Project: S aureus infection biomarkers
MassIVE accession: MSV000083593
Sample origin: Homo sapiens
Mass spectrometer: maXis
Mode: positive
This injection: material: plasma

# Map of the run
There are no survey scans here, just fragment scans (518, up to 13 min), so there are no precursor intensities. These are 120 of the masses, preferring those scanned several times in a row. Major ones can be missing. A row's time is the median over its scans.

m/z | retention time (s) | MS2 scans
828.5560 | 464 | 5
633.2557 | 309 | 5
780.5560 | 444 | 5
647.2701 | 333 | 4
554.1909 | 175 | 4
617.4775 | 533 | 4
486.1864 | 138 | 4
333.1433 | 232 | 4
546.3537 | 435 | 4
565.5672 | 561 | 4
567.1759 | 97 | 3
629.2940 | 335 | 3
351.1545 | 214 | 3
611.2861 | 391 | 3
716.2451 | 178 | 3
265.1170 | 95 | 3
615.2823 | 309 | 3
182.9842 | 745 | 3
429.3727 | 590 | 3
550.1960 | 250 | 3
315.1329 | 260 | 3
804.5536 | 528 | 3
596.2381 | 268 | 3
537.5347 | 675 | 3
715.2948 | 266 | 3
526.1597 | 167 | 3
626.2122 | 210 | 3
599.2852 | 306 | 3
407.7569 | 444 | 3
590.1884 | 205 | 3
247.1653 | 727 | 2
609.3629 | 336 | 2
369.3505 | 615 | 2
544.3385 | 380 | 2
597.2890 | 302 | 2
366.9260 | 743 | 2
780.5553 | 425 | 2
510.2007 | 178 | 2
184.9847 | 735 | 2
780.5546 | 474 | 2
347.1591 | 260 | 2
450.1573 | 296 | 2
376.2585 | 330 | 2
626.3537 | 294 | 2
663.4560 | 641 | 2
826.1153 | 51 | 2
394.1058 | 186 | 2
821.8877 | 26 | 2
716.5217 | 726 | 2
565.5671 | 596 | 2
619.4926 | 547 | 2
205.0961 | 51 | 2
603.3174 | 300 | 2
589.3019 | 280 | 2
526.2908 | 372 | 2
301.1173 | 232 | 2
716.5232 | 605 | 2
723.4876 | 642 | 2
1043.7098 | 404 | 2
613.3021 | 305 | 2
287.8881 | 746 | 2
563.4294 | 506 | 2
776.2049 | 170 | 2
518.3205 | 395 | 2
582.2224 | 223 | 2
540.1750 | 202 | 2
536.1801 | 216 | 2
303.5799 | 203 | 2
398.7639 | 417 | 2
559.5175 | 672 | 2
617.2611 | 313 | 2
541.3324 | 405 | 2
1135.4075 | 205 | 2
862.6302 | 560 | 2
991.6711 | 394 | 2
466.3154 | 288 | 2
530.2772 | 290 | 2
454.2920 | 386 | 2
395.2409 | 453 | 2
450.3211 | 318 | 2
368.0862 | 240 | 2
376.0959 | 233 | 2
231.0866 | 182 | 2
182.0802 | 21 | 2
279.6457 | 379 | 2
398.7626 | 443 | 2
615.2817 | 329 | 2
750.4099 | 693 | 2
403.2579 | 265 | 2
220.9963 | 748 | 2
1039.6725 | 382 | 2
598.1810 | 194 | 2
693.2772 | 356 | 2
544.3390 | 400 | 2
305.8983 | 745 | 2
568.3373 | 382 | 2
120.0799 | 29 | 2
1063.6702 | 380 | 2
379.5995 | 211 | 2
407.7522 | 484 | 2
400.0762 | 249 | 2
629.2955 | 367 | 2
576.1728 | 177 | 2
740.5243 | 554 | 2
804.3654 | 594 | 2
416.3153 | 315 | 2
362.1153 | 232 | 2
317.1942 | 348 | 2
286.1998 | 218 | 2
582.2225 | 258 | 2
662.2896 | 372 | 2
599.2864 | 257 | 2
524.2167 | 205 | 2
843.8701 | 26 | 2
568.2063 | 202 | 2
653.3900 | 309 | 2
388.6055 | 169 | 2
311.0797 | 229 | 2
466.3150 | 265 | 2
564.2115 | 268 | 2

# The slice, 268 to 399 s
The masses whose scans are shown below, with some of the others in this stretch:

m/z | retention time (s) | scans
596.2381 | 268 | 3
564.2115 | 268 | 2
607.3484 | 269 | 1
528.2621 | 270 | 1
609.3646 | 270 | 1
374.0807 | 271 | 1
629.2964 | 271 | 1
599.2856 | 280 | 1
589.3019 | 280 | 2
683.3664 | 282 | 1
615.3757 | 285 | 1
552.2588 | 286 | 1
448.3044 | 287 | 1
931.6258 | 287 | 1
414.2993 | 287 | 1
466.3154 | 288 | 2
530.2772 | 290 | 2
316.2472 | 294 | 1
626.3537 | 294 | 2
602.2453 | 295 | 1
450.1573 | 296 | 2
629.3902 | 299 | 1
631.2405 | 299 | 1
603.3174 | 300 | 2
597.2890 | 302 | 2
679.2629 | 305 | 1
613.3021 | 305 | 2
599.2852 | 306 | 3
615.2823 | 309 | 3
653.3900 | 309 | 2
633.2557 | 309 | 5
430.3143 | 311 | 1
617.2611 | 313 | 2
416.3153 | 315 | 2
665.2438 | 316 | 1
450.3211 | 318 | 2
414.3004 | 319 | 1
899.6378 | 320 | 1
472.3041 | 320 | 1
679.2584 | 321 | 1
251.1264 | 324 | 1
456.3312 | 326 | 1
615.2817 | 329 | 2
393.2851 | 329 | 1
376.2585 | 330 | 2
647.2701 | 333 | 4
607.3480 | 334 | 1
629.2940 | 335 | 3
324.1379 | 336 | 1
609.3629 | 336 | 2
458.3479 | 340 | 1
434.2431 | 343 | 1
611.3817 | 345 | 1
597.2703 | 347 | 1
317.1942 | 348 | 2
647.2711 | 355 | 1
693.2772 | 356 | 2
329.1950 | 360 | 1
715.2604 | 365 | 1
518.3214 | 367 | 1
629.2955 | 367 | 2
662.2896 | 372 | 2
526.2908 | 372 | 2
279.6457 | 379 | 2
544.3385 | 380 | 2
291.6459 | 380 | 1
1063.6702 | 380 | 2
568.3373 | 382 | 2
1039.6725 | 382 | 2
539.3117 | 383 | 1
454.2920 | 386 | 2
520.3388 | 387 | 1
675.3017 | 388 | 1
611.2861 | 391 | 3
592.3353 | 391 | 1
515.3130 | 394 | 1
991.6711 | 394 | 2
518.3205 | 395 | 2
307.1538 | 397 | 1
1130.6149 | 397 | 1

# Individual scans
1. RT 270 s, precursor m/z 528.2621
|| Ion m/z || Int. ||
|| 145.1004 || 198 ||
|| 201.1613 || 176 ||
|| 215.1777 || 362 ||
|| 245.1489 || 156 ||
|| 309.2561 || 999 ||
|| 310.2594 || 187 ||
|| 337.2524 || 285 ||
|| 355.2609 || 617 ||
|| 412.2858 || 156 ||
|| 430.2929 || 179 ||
Ion C26H42NO8S+, likely [M+H]+ of C26H41NO8S; structure open. Likely class: Steroids and steroid derivatives.
Possible structures for C26H41NO8S [M+H]+ (probability):
CC(CCC(=O)NCC(=O)O)C1CCC2C3CCC4CC(OS(=O)(=O)O)CCC4(C)C3CC(=O)C12C (in silico) 21%
not listed 79%
Peaks:
430.2929 = C26H40NO4+ (H2O4S lost)
412.2858 = C23H42NO3S+
215.1777 = C16H23+
201.1613 = C15H21+
145.1004 = C11H13+

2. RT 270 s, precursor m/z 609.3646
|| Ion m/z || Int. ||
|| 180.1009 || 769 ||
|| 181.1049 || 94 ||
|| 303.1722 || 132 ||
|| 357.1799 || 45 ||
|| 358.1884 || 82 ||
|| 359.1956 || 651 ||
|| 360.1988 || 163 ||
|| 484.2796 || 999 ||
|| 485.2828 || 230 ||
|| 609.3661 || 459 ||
Tentative composition C34H49N4O6+. A better scan would help confirm this.
Possible structures for C34H48N4O6 [M+H]+ (probability):
CCC1C(=O)NC(C(C)C2=NC(=Cc3[nH]c(CC4NC(=O)C(C)C4CC)c(C)c3CCC(=O)O)C(CCC(=O)O)=C2C)C1C 10%
not listed 90%
Peaks:
609.3661 = C34H49N4O6+ (precursor)
358.1884 = C23H24N3O+
180.1009 = C10H14NO2+

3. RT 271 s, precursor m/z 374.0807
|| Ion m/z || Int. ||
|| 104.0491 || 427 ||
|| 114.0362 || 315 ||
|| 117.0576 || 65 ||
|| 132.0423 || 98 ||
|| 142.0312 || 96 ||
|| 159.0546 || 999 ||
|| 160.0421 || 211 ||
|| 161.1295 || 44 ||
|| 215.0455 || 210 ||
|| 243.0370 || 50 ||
Tentative formulas, best first: C17H16N3O5S+, score 0.54. The first would be C17H15N3O5S as [M+H]+. If C17H16N3O5S+: assigned product ions: 243.0370 C12H7N2O4+, 160.0421 C6H10NO2S+, 159.0546 C9H7N2O+, 142.0312 C6H8NOS+, 132.0423 C8H6NO+, 114.0362 C5H8NS+, 104.0491 C7H6N+. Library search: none.

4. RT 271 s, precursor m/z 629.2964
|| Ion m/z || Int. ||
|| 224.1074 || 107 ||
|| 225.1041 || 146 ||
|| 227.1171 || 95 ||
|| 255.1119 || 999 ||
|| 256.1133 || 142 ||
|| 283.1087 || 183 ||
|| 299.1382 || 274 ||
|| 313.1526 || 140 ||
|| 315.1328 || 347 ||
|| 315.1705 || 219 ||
Tentative composition C33H42N4NaO7+. Another ion of the same compound would help confirm this.
Peaks:
224.1074 = C15H14NO+

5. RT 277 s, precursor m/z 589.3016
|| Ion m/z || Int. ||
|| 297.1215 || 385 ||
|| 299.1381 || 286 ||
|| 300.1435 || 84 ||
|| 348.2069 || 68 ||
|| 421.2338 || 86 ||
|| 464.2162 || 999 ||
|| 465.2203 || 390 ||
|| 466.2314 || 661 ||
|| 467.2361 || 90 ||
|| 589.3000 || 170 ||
Ion C33H41N4O6+, likely [M+H]+ of C33H40N4O6; structure open. Likely class: Tetrapyrroles and derivatives. A better scan would help confirm this.
Peaks:
589.3000 = C33H41N4O6+ (precursor)
348.2069 = C22H26N3O+

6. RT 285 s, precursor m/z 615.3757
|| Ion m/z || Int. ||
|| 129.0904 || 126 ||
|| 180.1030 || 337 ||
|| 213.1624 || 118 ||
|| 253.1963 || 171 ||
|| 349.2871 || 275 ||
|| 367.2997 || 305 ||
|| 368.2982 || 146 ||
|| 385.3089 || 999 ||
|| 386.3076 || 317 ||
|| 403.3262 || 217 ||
Ion formula C32H55O11+; adduct and structure open. A better scan would help confirm this.

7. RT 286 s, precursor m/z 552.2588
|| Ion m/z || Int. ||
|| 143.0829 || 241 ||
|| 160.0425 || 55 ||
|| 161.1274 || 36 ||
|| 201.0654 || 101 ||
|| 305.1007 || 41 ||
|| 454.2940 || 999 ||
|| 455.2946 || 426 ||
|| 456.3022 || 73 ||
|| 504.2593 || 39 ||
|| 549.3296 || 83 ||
Tentatively glycodeoxycholic acid 3-sulfate, CC(CCC(=O)NCC(=O)O)C1CCC2C3CCC4CC(OS(=O)(=O)O)CCC4(C)C3CC(O)C12C (C26H43NO8S, [M+Na]+). Likely class: Steroids and steroid derivatives. Another ion of the same compound would help confirm this.
Peaks:
456.3022 = C26H43NNaO4+ (O4S lost)
454.2940 = C26H41NNaO4+ (H2O4S lost)
160.0425 = C6H10NO2S+

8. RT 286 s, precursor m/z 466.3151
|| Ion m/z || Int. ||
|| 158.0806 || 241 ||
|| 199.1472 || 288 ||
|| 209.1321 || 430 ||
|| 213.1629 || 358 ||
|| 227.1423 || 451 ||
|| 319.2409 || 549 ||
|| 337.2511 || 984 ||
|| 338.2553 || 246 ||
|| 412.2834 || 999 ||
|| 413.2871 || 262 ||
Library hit: glycocholic acid; C26H43NO6; [M+H]+; O=C(O)CNC(=O)CCC(C)C1CCC2C3C(O)CC4CC(O)CCC4(C)C3CC(O)C12C. Alternative with the same formula: glycohyocholic acid (CC(CCC(=O)NCC(=O)O)C1CCC2C3C(O)C(O)C4CC(O)CCC4(C)C3CCC12C). Compound class: Lipids and lipid-like molecules / Steroids and steroid derivatives.
Peaks:
412.2834 = C26H38NO3+ (3 H2O lost)
337.2511 = C24H33O+
319.2409 = C24H31+
227.1423 = C16H19O+
213.1629 = C16H21+
209.1321 = C16H17+
199.1472 = C15H19+
158.0806 = C7H12NO3+

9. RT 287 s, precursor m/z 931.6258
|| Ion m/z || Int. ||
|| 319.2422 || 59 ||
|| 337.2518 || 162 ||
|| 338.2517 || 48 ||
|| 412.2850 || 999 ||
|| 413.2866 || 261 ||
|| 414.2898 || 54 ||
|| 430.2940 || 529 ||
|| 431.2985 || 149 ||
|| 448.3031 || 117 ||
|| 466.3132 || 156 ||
Appears at about the same time as scan 8, and together they fit one molecule, C26H43NO6, as [M+H]+ there and [2M+H]+ here. The ion is then C52H87N2O12+.
Peaks:
430.2940 = C26H40NO4+
338.2517 = C16H36NO6+
337.2518 = C24H33O+
319.2422 = C24H31+

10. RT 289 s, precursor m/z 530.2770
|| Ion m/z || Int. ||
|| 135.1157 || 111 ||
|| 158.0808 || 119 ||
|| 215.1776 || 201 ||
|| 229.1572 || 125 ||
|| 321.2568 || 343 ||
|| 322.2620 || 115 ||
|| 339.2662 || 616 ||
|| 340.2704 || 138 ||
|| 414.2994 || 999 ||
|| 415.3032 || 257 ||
Elutes with scan 7, and together they fit one molecule, C26H43NO8S, as [M+Na]+ there and [M+H]+ here. Tentatively glycodeoxycholic acid 3-sulfate, CC(CCC(=O)NCC(=O)O)C1CCC2C3CCC4CC(OS(=O)(=O)O)CCC4(C)C3CC(O)C12C (C26H43NO8S, [M+H]+). Likely class: Steroids and steroid derivatives.
Possible structures for C26H43NO8S [M+H]+ (probability):
glycodeoxycholic acid 3-sulfate, CC(CCC(=O)NCC(=O)O)C1CCC2C3CCC4CC(OS(=O)(=O)O)CCC4(C)C3CC(O)C12C 56%
CC(CCC(=O)NCC(=O)O)C1CCC2C3C(O)CC4CC(OS(=O)(=O)O)CCC4(C)C3CCC12C 9%
glycochenodeoxycholic acid 7-sulfate, CC(CCC(=O)NCC(=O)O)C1CCC2C3C(OS(=O)(=O)O)CC4CC(O)CCC4(C)C3CCC12C 5%
not listed 30%
Peaks:
414.2994 = C23H44NO3S+
229.1572 = C16H21O+
215.1776 = C16H23+
158.0808 = C7H12NO3+
135.1157 = C10H15+

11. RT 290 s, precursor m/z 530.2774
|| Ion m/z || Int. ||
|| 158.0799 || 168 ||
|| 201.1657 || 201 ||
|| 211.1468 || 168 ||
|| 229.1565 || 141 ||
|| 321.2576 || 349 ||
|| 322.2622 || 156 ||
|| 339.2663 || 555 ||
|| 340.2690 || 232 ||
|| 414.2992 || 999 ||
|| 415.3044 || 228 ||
Appears at about the same time as scan 7, and together they fit one molecule, C26H43NO8S, as [M+Na]+ there and [M+H]+ here. Tentatively glycodeoxycholic acid 3-sulfate, CC(CCC(=O)NCC(=O)O)C1CCC2C3CCC4CC(OS(=O)(=O)O)CCC4(C)C3CC(O)C12C (C26H43NO8S, [M+H]+). Likely class: Steroids and steroid derivatives.
Possible structures for C26H43NO8S [M+H]+ (probability):
glycodeoxycholic acid 3-sulfate, CC(CCC(=O)NCC(=O)O)C1CCC2C3CCC4CC(OS(=O)(=O)O)CCC4(C)C3CC(O)C12C 55%
CC(CCC(=O)NCC(=O)O)C1CCC2C3C(O)CC4CC(OS(=O)(=O)O)CCC4(C)C3CCC12C 9%
glycochenodeoxycholic acid 7-sulfate, CC(CCC(=O)NCC(=O)O)C1CCC2C3C(OS(=O)(=O)O)CC4CC(O)CCC4(C)C3CCC12C 5%
not listed 31%
Peaks:
414.2992 = C23H44NO3S+
229.1565 = C16H21O+
211.1468 = C16H19+
201.1657 = C12H25S+
158.0799 = C7H12NO3+

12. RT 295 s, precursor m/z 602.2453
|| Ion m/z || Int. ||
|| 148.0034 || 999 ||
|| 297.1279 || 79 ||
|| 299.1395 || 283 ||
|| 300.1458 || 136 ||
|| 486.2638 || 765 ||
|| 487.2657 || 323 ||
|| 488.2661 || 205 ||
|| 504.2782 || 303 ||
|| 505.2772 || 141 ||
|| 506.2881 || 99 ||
taurodeoxycholic acid 3-sulfate, CC(CCC(=O)NCCS(=O)(=O)O)C1CCC2C3CCC4CC(OS(=O)(=O)O)CCC4(C)C3CC(O)C12C or a close isomer (C26H45NO9S2, [M+Na]+). Likely class: Steroids and steroid derivatives.
Possible structures for C26H45NO9S2 [M+Na]+ (probability):
taurodeoxycholic acid 3-sulfate, CC(CCC(=O)NCCS(=O)(=O)O)C1CCC2C3CCC4CC(OS(=O)(=O)O)CCC4(C)C3CC(O)C12C 34%
Taurochenodeoxycholic acid 3-sulfate, CC(CCC(=O)NCCS(=O)(=O)O)C1CCC2C3C(O)CC4CC(OS(=O)(=O)O)CCC4(C)C3CCC12C 8%
Taurochenodeoxycholic acid 7-sulfate, CC(CCC(=O)NCCS(=O)(=O)O)C1CCC2C3C(OS(=O)(=O)O)CC4CC(O)CCC4(C)C3CCC12C 5%
not listed 53%
Peaks:
506.2881 = C26H45NNaO5S+ (O4S lost)
504.2782 = C26H43NNaO5S+ (H2O4S lost)

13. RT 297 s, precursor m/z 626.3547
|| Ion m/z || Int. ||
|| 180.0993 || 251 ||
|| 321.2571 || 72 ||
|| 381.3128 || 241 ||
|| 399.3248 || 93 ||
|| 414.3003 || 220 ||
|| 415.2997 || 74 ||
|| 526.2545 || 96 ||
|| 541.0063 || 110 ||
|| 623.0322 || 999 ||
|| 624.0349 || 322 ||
Ion C32H52NO11+, likely [M+H]+ of C32H51NO11; structure open. Much of the strong signal is not assigned to this ion.

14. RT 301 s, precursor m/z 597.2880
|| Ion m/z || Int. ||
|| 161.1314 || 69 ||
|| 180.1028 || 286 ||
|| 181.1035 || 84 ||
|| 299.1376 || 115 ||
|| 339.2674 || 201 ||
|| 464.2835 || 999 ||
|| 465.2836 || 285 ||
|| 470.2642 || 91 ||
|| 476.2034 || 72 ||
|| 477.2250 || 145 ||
[M+NH4]+ of C26H45NO9S2; a weak lead is Taurochenodeoxycholic acid 3-sulfate, CC(CCC(=O)NCCS(=O)(=O)O)C1CCC2C3C(O)CC4CC(OS(=O)(=O)O)CCC4(C)C3CCC12C or something close to it. Likely class: Steroids and steroid derivatives.
Possible structures for C26H45NO9S2 [M+NH4]+ (probability):
Taurochenodeoxycholic acid 3-sulfate, CC(CCC(=O)NCCS(=O)(=O)O)C1CCC2C3C(O)CC4CC(OS(=O)(=O)O)CCC4(C)C3CCC12C 47%
taurodeoxycholic acid 3-sulfate, CC(CCC(=O)NCCS(=O)(=O)O)C1CCC2C3CCC4CC(OS(=O)(=O)O)CCC4(C)C3CC(O)C12C 9%
Taurochenodeoxycholic acid 7-sulfate, CC(CCC(=O)NCCS(=O)(=O)O)C1CCC2C3C(OS(=O)(=O)O)CC4CC(O)CCC4(C)C3CCC12C 7%
not listed 37%
Peaks:
161.1314 = C12H17+

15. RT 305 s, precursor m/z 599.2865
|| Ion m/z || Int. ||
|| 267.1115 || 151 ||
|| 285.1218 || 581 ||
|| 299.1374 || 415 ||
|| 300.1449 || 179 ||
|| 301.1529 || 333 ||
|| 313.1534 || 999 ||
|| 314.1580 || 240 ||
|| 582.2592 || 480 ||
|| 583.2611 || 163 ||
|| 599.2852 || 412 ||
[M+H]+ of C34H38N4O6; a weak lead is C=CC1=C(C)C(=Cc2[nH]c(Cc3[nH]c(C=C4NC(=O)C(C)=C4C=C)c(C)c3CCC(=O)O)c(CCC(=O)OC)c2C)NC1=O or something close to it. Likely class: Tetrapyrroles and derivatives.
Possible structures for C34H38N4O6 [M+H]+ (probability):
C=CC1=C(C)C(=Cc2[nH]c(Cc3[nH]c(C=C4NC(=O)C(C)=C4C=C)c(C)c3CCC(=O)O)c(CCC(=O)OC)c2C)NC1=O 10%
C=CC1=C(C)C(=O)NC1=Cc1[nH]c(Cc2[nH]c(C=C3NC(=O)C(C)=C3C=C)c(C)c2CCC(=O)OC)c(CCC(=O)O)c1C 4%
not listed 86%
Peaks:
599.2852 = C34H39N4O6+ (precursor)
582.2592 = C34H36N3O6+ (NH3 lost)
313.1534 = C18H21N2O3+
301.1529 = C17H21N2O3+
299.1374 = C17H19N2O3+
285.1218 = C16H17N2O3+
267.1115 = C16H15N2O2+

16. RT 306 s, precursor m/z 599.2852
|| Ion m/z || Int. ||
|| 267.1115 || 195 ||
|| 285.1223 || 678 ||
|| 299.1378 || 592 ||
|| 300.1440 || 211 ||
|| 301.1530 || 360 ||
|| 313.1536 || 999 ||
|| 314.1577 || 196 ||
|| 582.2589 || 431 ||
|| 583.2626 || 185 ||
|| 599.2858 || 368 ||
[M+H]+ of C34H38N4O6; a weak lead is C=CC1=C(C)C(=Cc2[nH]c(Cc3[nH]c(C=C4NC(=O)C(C)=C4C=C)c(C)c3CCC(=O)O)c(CCC(=O)OC)c2C)NC1=O or something close to it. Likely class: Tetrapyrroles and derivatives.
Possible structures for C34H38N4O6 [M+H]+ (probability):
C=CC1=C(C)C(=Cc2[nH]c(Cc3[nH]c(C=C4NC(=O)C(C)=C4C=C)c(C)c3CCC(=O)O)c(CCC(=O)OC)c2C)NC1=O 10%
C=CC1=C(C)C(=O)NC1=Cc1[nH]c(Cc2[nH]c(C=C3NC(=O)C(C)=C3C=C)c(C)c2CCC(=O)OC)c(CCC(=O)O)c1C 4%
not listed 86%
Peaks:
599.2858 = C34H39N4O6+ (precursor)
582.2589 = C34H36N3O6+ (NH3 lost)
301.1530 = C17H21N2O3+
299.1378 = C17H19N2O3+
285.1223 = C16H17N2O3+
267.1115 = C16H15N2O2+

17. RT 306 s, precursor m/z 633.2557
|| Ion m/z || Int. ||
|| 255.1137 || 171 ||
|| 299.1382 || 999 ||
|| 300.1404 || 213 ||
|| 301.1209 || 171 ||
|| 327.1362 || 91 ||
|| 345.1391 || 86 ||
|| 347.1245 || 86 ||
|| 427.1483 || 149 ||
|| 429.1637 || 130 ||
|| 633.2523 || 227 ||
Tentative composition C33H37N4O9+. The call may need more than this one scan.

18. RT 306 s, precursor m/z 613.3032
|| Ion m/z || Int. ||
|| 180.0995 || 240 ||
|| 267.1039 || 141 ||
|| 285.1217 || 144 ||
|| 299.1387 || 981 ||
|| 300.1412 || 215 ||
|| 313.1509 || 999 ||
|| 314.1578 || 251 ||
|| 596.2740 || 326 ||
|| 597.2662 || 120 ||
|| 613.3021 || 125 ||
Tentative composition C35H41N4O6+.
Possible structures for C35H40N4O6 [M+H]+ (probability):
C=CC1=C(C)C(=Cc2[nH]c(Cc3[nH]c(C=C4NC(=O)C(C)=C4C=C)c(C)c3CCC(=O)OC)c(CCC(=O)OC)c2C)NC1=O 23%
CCOc1c(OC)cc(-c2ccc(N3CCCN(c4ccc(-c5cc(OC)c(C(C)=O)c(OC)c5)cn4)CC3)nc2)cc1OC 7%
C=C=c1c(C)c(O)[nH]c1=Cc1[nH]c(Cc2[nH]c(C=c3[nH]c(O)c(C)c3=C=C)c(C)c2CC(C)C(=O)O)c(CC(C)C(=O)O)c1C 6%
not listed 64%
Peaks:
613.3021 = C35H41N4O6+ (precursor)
597.2662 = C34H37N4O6+ (CH4 lost)
596.2740 = C35H38N3O6+ (NH3 lost)
314.1578 = C15H24NO6+
285.1217 = C16H17N2O3+

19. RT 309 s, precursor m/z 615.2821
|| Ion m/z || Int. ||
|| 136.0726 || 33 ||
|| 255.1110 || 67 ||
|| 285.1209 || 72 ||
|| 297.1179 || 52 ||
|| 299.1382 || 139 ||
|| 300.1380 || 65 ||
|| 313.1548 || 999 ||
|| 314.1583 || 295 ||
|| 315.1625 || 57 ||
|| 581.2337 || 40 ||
Tentative composition C34H39N4O7+.
Peaks:
581.2337 = C33H33N4O6+
300.1380 = C21H18NO+
297.1179 = C12H17N4O5+
255.1110 = C15H15N2O2+

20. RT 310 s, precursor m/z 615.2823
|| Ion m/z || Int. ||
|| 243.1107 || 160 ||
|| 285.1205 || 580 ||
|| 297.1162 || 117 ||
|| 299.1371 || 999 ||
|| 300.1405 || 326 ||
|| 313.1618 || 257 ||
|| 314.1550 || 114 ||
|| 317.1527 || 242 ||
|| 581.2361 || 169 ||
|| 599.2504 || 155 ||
Tentative composition C34H39N4O7+.
Peaks:
599.2504 = C33H35N4O7+ (CH4 lost)
581.2361 = C33H33N4O6+
317.1527 = C22H21O2+
297.1162 = C12H17N4O5+
243.1107 = C14H15N2O2+

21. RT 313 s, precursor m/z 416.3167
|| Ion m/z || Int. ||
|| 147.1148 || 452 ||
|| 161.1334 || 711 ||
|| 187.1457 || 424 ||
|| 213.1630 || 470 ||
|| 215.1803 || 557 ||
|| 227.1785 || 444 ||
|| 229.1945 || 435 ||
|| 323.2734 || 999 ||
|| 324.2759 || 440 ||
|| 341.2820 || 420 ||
[M+H-H2O]+ of C26H43NO4; probably Glycolithocholic acid, CC(CCC(=O)NCC(=O)O)C1CCC2C3CCC4CC(O)CCC4(C)C3CCC12C or a near isomer. Likely class: Steroids and steroid derivatives.
Possible structures (probability):
Glycolithocholic acid, CC(CCC(=O)NCC(=O)O)C1CCC2C3CCC4CC(O)CCC4(C)C3CCC12C as [M+H-H2O]+ 31%
CC(CCC(=O)NCC(=O)O)C1CCC2C3CCC4CC=CCC4(C)C3CCC12C as [M+H]+ (in silico) 3%
not listed 66%
Peaks:
341.2820 = C24H37O+ (C2H5NO2 lost)
323.2734 = C24H35+ (C2H7NO3 lost)
229.1945 = C17H25+
227.1785 = C17H23+
215.1803 = C16H23+
213.1630 = C16H21+
187.1457 = C14H19+
161.1334 = C12H17+
147.1148 = C11H15+

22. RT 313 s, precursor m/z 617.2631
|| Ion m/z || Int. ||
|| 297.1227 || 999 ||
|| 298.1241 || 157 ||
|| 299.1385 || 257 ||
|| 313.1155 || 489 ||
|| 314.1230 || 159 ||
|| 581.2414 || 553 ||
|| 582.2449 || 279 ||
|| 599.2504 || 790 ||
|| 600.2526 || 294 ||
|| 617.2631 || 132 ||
Tentative composition C33H37N4O8+. A better scan would help confirm this.
Peaks:
617.2631 = C33H37N4O8+ (precursor)
599.2504 = C33H35N4O7+ (H2O lost)
581.2414 = C33H33N4O6+ (2 H2O lost)
314.1230 = C14H20NO7+

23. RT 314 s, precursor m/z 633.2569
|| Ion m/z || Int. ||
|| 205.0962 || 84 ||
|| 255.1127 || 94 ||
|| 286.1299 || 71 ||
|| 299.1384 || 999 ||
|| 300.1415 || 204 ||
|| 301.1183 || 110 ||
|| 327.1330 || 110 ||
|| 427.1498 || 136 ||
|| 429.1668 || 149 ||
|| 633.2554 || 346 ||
Tentative composition C33H37N4O9+.
Peaks:
633.2554 = C33H37N4O9+ (precursor)
205.0962 = C11H13N2O2+

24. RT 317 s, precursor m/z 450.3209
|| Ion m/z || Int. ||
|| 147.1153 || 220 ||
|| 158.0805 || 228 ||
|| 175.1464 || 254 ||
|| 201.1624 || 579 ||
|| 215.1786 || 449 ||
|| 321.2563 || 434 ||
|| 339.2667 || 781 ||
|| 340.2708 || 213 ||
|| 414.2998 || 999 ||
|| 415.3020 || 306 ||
Ion formula C26H44NO5+; adduct and structure open. Likely class: Steroids and steroid derivatives. May be an in-source fragment.
Peaks:
414.2998 = C26H40NO3+ (2 H2O lost)
339.2667 = C24H35O+
321.2563 = C24H33+
215.1786 = C16H23+
201.1624 = C15H21+
175.1464 = C13H19+
158.0805 = C7H12NO3+
147.1153 = C11H15+

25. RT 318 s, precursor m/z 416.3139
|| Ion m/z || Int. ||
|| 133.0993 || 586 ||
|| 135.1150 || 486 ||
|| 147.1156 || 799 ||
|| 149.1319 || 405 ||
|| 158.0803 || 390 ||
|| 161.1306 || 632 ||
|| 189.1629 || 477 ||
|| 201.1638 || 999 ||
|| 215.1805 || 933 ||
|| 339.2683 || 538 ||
Tentative composition C26H42NO3+. Likely class: Steroids and steroid derivatives.
Peaks:
339.2683 = C24H35O+ (C2H7NO2 lost)
215.1805 = C16H23+
201.1638 = C15H21+
189.1629 = C14H21+
161.1306 = C12H17+
158.0803 = C7H12NO3+
149.1319 = C11H17+
147.1156 = C11H15+
135.1150 = C10H15+
133.0993 = C10H13+

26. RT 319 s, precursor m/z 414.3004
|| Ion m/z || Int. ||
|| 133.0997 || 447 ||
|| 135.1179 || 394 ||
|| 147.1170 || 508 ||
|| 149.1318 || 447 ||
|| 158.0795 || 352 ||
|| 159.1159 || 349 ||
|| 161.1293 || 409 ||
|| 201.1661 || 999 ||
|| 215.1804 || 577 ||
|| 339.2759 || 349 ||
Ion formula C26H40NO3+; adduct and structure open. Likely class: Steroids and steroid derivatives. May be an in-source fragment.
Peaks:
215.1804 = C16H23+
159.1159 = C12H15+
158.0795 = C7H12NO3+
149.1318 = C11H17+
147.1170 = C11H15+
135.1179 = C10H15+
133.0997 = C10H13+

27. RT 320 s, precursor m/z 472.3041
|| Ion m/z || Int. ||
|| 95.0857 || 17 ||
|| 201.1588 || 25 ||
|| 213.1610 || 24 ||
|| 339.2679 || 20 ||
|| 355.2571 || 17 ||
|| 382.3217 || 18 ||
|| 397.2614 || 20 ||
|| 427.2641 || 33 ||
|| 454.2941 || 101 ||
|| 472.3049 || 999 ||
[M+Na]+ of C26H43NO5; a weak lead is glycodeoxycholic acid, CC(CCC(=O)NCC(=O)O)C1CCC2C3CCC4CC(O)CCC4(C)C3CC(O)C12C or something close to it. Likely class: Steroids and steroid derivatives. A better scan would help confirm this.
Possible structures for C26H43NO5 [M+Na]+ (probability):
glycodeoxycholic acid, CC(CCC(=O)NCC(=O)O)C1CCC2C3CCC4CC(O)CCC4(C)C3CC(O)C12C 37%
Glycoursodeoxycholic acid, CC(CCC(=O)NCC(=O)O)C1CCC2C3C(O)CC4CC(O)CCC4(C)C3CCC12C 3%
not listed 60%
Peaks:
472.3049 = C26H43NNaO5+ (precursor)
454.2941 = C26H41NNaO4+ (H2O lost)
355.2571 = C22H36NaO2+
95.0857 = C7H11+

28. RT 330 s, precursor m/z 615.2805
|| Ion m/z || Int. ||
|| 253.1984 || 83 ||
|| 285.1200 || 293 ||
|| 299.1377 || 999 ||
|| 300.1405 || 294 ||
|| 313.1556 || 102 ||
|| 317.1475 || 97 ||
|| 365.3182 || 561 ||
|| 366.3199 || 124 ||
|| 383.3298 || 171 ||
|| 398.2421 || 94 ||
Tentative composition C34H39N4O7+. A better scan would help confirm this.
Peaks:
299.1377 = C17H19N2O3+
253.1984 = C13H25N4O+

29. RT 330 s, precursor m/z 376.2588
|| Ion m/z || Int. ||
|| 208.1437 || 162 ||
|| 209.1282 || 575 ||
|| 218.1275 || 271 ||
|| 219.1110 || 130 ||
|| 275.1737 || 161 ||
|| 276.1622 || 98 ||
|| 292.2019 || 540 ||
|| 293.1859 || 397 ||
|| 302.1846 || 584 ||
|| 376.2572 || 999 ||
Tentatively CC(C)(C)C(=O)Nc1cc(NC(=O)C(C)(C)C)cc(NC(=O)C(C)(C)C)c1 (C21H33N3O3, [M+H]+). Likely class: Benzene and substituted derivatives.
Possible structures for C21H33N3O3 [M+H]+ (probability):
CC(C)(C)C(=O)Nc1cc(NC(=O)C(C)(C)C)cc(NC(=O)C(C)(C)C)c1 68%
not listed 32%
Peaks:
376.2572 = C21H34N3O3+ (precursor)
302.1846 = C17H24N3O2+ (C4H10O lost)
275.1737 = C16H23N2O2+
219.1110 = C12H15N2O2+
218.1275 = C12H16N3O+
209.1282 = C11H17N2O2+
208.1437 = C11H18N3O+

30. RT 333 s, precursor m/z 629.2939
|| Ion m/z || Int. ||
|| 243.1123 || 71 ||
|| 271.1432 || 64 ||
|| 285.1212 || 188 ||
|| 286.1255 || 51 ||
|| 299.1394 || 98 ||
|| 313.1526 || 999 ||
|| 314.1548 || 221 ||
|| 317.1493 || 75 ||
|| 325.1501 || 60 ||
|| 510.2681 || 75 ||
Tentative composition C35H41N4O7+. Likely class: Tetrapyrroles and derivatives.
Peaks:
510.2681 = C32H36N3O3+
271.1432 = C16H19N2O2+
243.1123 = C14H15N2O2+

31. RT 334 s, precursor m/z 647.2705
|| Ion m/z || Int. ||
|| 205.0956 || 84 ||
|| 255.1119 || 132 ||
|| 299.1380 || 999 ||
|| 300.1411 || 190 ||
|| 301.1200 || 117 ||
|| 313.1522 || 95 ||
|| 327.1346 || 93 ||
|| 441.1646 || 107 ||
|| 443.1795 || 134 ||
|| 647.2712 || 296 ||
Tentative formulas, best first: C34H39N4O9+, score 0.12. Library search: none.

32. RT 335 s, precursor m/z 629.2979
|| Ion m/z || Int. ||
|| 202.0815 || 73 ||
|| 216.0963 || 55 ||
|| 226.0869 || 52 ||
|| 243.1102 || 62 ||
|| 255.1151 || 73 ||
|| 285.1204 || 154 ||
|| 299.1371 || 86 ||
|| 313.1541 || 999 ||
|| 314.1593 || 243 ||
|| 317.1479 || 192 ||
Tentative composition C35H41N4O7+. Likely class: Tetrapyrroles and derivatives.
Peaks:
226.0869 = C14H12NO2+
216.0963 = C8H14N3O4+
202.0815 = C7H12N3O4+

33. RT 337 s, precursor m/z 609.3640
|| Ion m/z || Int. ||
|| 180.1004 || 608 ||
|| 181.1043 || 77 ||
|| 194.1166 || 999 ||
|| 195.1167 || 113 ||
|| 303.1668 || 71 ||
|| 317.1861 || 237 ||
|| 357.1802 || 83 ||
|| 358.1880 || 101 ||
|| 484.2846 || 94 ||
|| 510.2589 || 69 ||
Ion C34H49N4O6+, likely [M+H]+ of C34H48N4O6; structure open. Likely class: Tetrapyrroles and derivatives.
Peaks:
510.2589 = C28H36N3O6+ (C6H13N lost)
484.2846 = C32H38NO3+
358.1880 = C23H24N3O+
195.1167 = C15H15+
194.1166 = C11H16NO2+
180.1004 = C10H14NO2+

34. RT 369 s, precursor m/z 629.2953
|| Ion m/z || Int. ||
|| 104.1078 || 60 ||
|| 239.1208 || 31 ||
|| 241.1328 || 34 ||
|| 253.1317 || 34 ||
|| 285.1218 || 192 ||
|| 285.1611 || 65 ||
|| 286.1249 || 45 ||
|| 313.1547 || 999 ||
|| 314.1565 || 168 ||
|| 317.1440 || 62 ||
Tentative composition C35H41N4O7+. Likely class: Tetrapyrroles and derivatives.
Peaks:
317.1440 = C12H21N4O6+
285.1218 = C16H17N2O3+
104.1078 = C5H14NO+

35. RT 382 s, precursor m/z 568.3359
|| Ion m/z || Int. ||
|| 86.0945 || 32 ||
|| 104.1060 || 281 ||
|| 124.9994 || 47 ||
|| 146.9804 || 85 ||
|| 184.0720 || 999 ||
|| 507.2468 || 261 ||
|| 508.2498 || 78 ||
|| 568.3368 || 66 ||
Probably LPC 22:6, C30H50NO7P, as [M+H]+.
Peaks:
568.3368 = C30H51NO7P+ (precursor)
184.0720 = C5H15NO4P+
124.9994 = C2H6O4P+
104.1060 = C5H14NO+

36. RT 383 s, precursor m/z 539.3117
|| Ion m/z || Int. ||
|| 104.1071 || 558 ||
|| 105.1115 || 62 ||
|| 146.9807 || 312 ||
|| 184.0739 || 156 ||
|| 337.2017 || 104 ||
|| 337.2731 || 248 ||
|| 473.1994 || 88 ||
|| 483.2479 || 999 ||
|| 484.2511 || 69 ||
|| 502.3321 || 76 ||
Tentative composition C27H48NaO9+. Another ion of the same compound would help confirm this. Much of the strong signal is not assigned to this ion.

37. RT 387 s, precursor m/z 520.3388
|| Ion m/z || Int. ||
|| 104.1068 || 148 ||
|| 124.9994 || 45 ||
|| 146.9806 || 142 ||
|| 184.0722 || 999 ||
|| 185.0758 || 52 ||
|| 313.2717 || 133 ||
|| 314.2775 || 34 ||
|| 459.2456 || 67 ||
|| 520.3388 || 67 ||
A weak lead: LPC 18:2, C26H50NO7P, [M+H]+.
Peaks:
520.3388 = C26H51NO7P+ (precursor)
313.2717 = C19H37O3+
184.0722 = C5H15NO4P+
124.9994 = C2H6O4P+
104.1068 = C5H14NO+

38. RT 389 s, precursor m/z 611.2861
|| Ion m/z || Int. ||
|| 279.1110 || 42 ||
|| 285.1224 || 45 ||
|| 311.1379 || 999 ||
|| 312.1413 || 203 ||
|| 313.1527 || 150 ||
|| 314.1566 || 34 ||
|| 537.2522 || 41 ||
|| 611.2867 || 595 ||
Ion C35H39N4O6+, likely [M+H]+ of C35H38N4O6; structure open. Likely class: Tetrapyrroles and derivatives.
Peaks:
611.2867 = C35H39N4O6+ (precursor)
537.2522 = C32H33N4O4+ (C3H6O2 lost)
285.1224 = C16H17N2O3+
279.1110 = C17H15N2O2+

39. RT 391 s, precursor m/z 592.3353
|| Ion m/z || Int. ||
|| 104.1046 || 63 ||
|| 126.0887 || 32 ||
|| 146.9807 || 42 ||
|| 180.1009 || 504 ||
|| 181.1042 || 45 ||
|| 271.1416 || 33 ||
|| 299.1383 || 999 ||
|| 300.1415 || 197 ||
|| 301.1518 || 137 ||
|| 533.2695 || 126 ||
A weak lead: LPC 22:5, C30H52NO7P, [M+Na]+. A better scan would help confirm this.
Peaks:
180.1009 = C10H14NO2+
146.9807 = C2H5NaO4P+

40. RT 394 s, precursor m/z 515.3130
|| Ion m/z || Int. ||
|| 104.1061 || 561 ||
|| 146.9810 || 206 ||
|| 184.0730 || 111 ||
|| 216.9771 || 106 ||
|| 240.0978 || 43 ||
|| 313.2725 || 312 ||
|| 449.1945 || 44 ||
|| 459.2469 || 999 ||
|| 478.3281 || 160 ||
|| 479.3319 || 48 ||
Neutral losses: C4H8 to 459.2469. Fragments with one fitting formula: 104.1061 C5H14NO+. Often a marker: 104.1061 (choline); isomers are possible. No confident formula. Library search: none.

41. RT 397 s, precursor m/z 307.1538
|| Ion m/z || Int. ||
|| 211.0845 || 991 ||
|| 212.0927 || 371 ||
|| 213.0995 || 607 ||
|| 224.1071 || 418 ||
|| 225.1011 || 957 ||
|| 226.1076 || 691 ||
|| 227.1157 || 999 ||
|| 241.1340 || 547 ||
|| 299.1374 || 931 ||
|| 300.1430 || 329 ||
Reads as metal adduct ion.

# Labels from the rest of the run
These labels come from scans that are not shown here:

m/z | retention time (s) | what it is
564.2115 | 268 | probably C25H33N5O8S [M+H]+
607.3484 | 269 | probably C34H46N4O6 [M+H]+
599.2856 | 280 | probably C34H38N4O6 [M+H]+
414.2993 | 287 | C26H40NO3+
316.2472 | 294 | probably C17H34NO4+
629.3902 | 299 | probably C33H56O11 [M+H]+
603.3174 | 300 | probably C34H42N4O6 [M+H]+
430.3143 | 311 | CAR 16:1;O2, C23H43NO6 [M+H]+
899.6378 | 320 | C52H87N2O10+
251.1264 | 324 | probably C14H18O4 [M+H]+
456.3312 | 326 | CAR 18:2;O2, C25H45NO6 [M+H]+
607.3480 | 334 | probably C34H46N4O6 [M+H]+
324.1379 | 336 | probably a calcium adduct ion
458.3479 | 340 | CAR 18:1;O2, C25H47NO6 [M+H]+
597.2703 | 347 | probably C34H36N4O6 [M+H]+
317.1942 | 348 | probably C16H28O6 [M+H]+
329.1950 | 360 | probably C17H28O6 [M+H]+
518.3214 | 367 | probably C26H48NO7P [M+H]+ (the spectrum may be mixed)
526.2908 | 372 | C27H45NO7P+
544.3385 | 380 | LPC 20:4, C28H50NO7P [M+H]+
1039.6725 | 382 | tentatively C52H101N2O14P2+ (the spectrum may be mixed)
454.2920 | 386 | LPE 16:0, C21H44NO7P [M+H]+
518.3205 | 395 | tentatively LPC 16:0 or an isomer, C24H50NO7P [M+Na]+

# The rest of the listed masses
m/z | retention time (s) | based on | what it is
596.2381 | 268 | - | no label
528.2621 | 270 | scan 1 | probably C26H41NO8S [M+H]+
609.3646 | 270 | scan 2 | tentatively C34H49N4O6+
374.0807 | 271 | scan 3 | no label
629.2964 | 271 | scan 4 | tentatively C33H42N4NaO7+
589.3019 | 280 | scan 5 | probably C33H40N4O6 [M+H]+
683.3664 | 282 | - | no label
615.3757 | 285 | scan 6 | probably C32H55O11+
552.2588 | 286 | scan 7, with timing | probably [M+Na]+ of the molecule that gives 530.2772 (tentatively glycodeoxycholic acid 3-sulfate)
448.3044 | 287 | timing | probably [M+H-H2O]+ of the molecule that gives 466.3154 (putatively glycocholic acid or an isomer)
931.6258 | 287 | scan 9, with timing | probably [2M+H]+ of the molecule that gives 466.3154 (putatively glycocholic acid or an isomer)
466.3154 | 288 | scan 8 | putatively glycocholic acid or an isomer, C26H43NO6 [M+H]+
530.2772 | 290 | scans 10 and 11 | tentatively glycodeoxycholic acid 3-sulfate, C26H43NO8S [M+H]+
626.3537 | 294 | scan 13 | probably C32H51NO11 [M+H]+ (the spectrum may be mixed)
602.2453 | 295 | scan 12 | taurodeoxycholic acid 3-sulfate or an isomer, C26H45NO9S2 [M+Na]+
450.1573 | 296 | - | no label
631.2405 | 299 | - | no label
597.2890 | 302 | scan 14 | tentatively Taurochenodeoxycholic acid 3-sulfate or an isomer, C26H45NO9S2 [M+NH4]+
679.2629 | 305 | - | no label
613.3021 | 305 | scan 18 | tentatively C35H41N4O6+
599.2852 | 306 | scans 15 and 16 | tentatively C=CC1=C(C)C(=Cc2[nH]c(Cc3[nH]c(C=C4NC(=O)C(C)=C4C=C)c(C)c3CCC(=O)O)c(CCC(=O)OC)c2C)NC1=O or an isomer, C34H38N4O6 [M+H]+
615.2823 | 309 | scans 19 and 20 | tentatively C34H39N4O7+
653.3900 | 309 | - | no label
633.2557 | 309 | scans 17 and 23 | tentatively C33H37N4O9+
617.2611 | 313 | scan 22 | tentatively C33H37N4O8+
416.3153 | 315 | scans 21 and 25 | likely Glycolithocholic acid or an isomer, C26H43NO4 [M+H-H2O]+
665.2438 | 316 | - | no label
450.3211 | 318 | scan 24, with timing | probably [M+H]+ of the molecule that gives 472.3041 (tentatively glycodeoxycholic acid or an isomer)
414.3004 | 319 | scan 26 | C26H40NO3+
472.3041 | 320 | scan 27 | tentatively glycodeoxycholic acid or an isomer, C26H43NO5 [M+Na]+
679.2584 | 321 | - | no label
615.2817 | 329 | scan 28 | tentatively C34H39N4O7+
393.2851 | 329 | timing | probably [M+NH4]+ of the molecule that gives 376.2585 (C21H33N3O3), usually a lab contaminant
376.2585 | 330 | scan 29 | tentatively CC(C)(C)C(=O)Nc1cc(NC(=O)C(C)(C)C)cc(NC(=O)C(C)(C)C)c1, C21H33N3O3 [M+H]+, usually a lab contaminant
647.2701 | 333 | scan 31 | no label
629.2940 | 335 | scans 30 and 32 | tentatively C35H41N4O7+
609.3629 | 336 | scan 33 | probably C34H48N4O6 [M+H]+
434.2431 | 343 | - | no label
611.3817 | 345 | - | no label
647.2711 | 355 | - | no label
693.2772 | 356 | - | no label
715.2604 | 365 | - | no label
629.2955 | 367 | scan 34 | tentatively C35H41N4O7+
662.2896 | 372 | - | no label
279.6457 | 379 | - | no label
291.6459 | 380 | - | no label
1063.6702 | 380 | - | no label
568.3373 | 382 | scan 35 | likely LPC 22:6, C30H50NO7P [M+H]+
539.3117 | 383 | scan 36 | tentatively C27H48NaO9+ (the spectrum may be mixed)
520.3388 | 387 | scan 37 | tentatively LPC 18:2, C26H50NO7P [M+H]+
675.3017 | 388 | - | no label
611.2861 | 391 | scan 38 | probably C35H38N4O6 [M+H]+
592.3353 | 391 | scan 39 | tentatively LPC 22:5, C30H52NO7P [M+Na]+
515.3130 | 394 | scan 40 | no label
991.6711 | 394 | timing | probably [2M+H]+ of the molecule that gives 518.3205 (tentatively LPC 16:0 or an isomer)
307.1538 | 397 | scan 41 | probably a metal adduct ion
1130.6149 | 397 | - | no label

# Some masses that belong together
- At 288 s, 3 masses probably come from one molecule, putatively glycocholic acid or an isomer (C26H43NO6): 466.3154 [M+H]+, 448.3044 [M+H-H2O]+ and 931.6258 [2M+H]+.
- At 290 s, 2 masses probably come from one molecule, tentatively glycodeoxycholic acid 3-sulfate (C26H43NO8S): 530.2772 [M+H]+ and 552.2588 [M+Na]+.
- At 320 s, 2 masses probably come from one molecule, tentatively glycodeoxycholic acid or an isomer (C26H43NO5): 472.3041 [M+Na]+ and 450.3211 [M+H]+.
- At 330 s, 2 masses probably come from one molecule, tentatively CC(C)(C)C(=O)Nc1cc(NC(=O)C(C)(C)C)cc(NC(=O)C(C)(C)C)c1 (C21H33N3O3), usually a lab contaminant: 376.2585 [M+H]+ and 393.2851 [M+NH4]+.
- At 395 s, 2 masses probably come from one molecule, tentatively LPC 16:0 or an isomer (C24H50NO7P): 518.3205 [M+Na]+ and 991.6711 [2M+H]+.